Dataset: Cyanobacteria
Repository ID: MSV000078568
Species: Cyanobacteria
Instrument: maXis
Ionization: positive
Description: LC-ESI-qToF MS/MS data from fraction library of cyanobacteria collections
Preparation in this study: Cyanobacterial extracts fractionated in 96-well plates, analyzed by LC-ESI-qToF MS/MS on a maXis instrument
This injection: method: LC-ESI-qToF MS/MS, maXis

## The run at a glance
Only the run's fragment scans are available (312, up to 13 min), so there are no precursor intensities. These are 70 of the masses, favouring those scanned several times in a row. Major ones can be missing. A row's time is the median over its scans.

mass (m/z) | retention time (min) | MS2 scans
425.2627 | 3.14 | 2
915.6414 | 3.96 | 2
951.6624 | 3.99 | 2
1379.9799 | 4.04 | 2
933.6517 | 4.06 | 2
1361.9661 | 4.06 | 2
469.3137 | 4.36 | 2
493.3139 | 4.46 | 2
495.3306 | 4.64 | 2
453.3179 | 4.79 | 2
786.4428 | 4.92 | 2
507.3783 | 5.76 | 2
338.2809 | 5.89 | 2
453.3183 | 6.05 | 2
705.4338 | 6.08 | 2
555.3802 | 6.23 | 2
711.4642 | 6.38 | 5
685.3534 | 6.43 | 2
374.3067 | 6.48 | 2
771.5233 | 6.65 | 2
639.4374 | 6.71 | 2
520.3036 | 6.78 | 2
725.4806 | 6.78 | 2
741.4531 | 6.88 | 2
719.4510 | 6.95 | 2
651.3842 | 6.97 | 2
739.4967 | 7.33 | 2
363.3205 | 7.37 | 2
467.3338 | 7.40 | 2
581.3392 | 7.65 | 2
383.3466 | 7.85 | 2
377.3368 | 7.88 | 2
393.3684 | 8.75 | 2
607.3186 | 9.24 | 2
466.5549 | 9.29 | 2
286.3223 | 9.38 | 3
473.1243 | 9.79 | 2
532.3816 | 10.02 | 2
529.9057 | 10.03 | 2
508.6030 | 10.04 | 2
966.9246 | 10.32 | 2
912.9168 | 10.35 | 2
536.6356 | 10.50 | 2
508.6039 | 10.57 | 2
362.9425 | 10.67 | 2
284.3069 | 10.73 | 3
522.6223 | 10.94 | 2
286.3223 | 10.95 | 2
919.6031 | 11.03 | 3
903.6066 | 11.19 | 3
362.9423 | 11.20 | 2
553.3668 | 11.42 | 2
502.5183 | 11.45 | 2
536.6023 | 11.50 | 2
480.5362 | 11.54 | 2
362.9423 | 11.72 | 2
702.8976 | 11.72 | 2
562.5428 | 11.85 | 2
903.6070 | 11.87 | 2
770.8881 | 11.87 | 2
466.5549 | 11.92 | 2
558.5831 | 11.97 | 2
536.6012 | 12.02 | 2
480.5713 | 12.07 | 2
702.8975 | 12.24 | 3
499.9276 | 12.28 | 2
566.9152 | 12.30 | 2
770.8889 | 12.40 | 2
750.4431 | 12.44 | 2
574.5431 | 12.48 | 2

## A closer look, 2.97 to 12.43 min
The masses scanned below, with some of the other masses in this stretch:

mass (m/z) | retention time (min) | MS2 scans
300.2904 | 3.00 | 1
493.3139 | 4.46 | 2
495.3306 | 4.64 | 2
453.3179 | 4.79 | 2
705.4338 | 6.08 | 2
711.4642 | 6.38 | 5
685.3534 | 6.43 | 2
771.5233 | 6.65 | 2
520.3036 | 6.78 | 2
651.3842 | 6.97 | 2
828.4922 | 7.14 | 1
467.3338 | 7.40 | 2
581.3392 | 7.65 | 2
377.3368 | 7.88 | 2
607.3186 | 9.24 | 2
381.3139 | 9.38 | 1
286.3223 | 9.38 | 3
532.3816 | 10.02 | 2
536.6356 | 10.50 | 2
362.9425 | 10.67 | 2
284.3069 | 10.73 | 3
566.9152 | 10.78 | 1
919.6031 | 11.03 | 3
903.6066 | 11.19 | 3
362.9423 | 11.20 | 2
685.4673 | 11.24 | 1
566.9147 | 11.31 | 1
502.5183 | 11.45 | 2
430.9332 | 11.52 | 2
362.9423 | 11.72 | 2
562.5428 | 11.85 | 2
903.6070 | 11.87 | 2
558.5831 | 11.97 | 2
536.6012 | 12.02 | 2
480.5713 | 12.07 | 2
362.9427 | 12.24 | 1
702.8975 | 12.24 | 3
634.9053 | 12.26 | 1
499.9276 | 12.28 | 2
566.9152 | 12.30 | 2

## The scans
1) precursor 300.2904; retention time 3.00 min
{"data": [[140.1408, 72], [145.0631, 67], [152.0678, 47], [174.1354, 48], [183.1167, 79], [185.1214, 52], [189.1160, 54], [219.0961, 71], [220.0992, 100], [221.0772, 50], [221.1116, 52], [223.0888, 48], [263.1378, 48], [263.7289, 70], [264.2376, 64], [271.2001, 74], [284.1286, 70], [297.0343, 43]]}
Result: Best ion formula, uncertain: C18H38NO2+. This scan alone may not settle the call.

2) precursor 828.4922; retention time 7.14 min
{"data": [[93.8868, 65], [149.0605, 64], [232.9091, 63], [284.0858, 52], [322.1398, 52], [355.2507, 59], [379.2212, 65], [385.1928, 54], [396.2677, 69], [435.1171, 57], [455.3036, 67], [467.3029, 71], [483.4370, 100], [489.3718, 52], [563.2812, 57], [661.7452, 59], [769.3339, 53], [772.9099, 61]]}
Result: Likely formula C44H69N5O8S ([M+H]+, ion C44H70N5O8S+). This scan alone may not settle the call. Estimated probability 0.75.

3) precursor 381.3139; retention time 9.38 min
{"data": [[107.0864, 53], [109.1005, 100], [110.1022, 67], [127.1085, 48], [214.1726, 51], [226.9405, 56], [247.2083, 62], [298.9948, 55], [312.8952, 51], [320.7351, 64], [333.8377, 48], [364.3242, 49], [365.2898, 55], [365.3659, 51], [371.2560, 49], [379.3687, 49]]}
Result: Best ion formula, uncertain: C27H41O+. This scan alone may not settle the call.

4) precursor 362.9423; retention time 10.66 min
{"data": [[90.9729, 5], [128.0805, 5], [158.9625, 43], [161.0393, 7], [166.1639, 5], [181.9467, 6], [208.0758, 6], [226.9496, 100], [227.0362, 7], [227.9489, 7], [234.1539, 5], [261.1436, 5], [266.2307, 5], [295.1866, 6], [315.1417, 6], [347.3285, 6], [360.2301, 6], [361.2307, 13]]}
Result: Reads as inorganic or metal-containing ion. Estimated probability 0.80.

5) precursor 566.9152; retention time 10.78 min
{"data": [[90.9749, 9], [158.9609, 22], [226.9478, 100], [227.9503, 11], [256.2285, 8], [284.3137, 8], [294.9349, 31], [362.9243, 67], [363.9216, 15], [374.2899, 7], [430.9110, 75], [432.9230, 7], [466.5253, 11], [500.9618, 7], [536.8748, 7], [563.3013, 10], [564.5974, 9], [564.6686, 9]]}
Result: Reads as inorganic or metal-containing ion. Estimated probability 0.80.

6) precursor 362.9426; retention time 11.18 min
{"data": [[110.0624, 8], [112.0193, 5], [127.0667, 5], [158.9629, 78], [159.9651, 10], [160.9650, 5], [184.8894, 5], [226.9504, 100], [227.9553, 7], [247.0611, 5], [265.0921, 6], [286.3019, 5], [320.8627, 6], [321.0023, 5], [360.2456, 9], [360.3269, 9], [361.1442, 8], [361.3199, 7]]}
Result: Reads as inorganic or metal-containing ion. Estimated probability 0.80.

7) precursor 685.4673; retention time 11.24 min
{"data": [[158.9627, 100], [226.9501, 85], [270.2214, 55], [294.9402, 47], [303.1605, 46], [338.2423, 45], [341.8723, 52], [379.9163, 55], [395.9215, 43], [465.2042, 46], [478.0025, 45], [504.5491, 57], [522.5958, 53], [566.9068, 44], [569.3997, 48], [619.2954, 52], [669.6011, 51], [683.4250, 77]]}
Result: Best ion formula, uncertain: C41H65O8+.

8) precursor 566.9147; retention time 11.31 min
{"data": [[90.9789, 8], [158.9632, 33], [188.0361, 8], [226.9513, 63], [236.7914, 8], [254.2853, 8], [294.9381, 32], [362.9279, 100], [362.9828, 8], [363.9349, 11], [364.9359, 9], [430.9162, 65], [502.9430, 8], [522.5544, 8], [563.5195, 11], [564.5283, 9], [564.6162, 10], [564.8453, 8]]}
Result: Reads as inorganic or metal-containing ion. This scan alone may not settle the call. Estimated probability 0.70.

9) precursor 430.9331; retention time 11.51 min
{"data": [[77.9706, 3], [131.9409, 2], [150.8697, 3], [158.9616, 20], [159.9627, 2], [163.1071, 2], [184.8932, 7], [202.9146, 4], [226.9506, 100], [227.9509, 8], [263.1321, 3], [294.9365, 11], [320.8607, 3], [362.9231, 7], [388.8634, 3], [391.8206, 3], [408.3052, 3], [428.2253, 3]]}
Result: Reads as inorganic or metal-containing ion. Estimated probability 0.80.

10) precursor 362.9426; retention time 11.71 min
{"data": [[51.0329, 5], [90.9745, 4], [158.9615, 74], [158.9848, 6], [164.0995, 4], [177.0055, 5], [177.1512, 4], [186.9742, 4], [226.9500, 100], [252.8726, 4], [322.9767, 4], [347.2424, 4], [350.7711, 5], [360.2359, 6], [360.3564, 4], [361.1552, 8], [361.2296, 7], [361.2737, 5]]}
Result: Reads as inorganic or metal-containing ion. Estimated probability 0.80.

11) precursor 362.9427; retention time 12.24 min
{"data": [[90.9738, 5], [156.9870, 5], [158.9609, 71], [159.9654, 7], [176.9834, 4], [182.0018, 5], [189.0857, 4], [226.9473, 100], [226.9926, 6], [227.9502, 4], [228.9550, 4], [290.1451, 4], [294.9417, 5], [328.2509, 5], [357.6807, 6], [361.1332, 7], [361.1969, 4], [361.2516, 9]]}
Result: Reads as inorganic or metal-containing ion. Estimated probability 0.80.

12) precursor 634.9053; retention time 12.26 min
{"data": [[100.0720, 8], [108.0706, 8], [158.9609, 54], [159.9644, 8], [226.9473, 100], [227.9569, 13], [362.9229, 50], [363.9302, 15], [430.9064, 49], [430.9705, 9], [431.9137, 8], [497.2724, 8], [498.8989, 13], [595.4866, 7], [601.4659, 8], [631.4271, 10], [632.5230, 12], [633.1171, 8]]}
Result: Reads as inorganic or metal-containing ion. Estimated probability 0.80.

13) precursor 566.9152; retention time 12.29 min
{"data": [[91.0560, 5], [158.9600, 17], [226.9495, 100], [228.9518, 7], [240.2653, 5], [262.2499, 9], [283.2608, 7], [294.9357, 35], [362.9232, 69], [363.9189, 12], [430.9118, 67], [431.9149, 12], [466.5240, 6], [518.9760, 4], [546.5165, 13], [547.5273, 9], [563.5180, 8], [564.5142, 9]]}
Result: Reads as inorganic or metal-containing ion. Estimated probability 0.80.

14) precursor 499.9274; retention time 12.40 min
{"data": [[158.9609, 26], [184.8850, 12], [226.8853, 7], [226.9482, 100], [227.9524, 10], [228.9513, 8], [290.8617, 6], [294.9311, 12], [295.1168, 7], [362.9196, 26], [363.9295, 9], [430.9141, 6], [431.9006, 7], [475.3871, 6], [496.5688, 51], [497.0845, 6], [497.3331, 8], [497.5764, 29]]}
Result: Reads as inorganic or metal-containing ion. Estimated probability 0.80.

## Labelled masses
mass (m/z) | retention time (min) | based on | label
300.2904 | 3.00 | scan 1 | tentatively C18H38NO2+
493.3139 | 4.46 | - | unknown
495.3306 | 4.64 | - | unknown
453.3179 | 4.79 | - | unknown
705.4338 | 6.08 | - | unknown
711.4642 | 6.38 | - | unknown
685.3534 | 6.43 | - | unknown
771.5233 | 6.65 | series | likely a PEG-type polymer or detergent, one of a series 44.026 Da apart in neutral mass
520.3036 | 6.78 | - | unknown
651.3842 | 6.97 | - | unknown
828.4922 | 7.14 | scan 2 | probably C44H69N5O8S [M+H]+
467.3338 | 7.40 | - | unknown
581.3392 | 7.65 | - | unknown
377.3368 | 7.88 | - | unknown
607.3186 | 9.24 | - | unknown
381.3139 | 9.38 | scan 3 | tentatively C27H41O+
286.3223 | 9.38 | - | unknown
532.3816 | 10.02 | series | likely a PEG-type polymer or detergent, one of a series 44.026 Da apart in neutral mass
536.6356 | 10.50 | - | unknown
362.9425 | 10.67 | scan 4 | probably an inorganic or metal-containing ion
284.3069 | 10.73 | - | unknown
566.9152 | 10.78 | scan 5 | probably an inorganic or metal-containing ion
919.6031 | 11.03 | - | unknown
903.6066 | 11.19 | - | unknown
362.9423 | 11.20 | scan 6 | probably an inorganic or metal-containing ion
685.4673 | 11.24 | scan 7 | tentatively C41H65O8+
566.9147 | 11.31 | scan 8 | probably an inorganic or metal-containing ion
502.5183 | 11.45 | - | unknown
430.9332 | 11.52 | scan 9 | probably an inorganic or metal-containing ion
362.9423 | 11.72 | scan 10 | probably an inorganic or metal-containing ion
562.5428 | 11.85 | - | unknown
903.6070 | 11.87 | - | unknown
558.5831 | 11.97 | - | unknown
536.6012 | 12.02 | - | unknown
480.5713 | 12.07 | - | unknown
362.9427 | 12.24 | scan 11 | probably an inorganic or metal-containing ion
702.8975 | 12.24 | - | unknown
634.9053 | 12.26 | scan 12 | probably an inorganic or metal-containing ion
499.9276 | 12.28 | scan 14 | probably an inorganic or metal-containing ion
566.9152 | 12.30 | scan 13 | probably an inorganic or metal-containing ion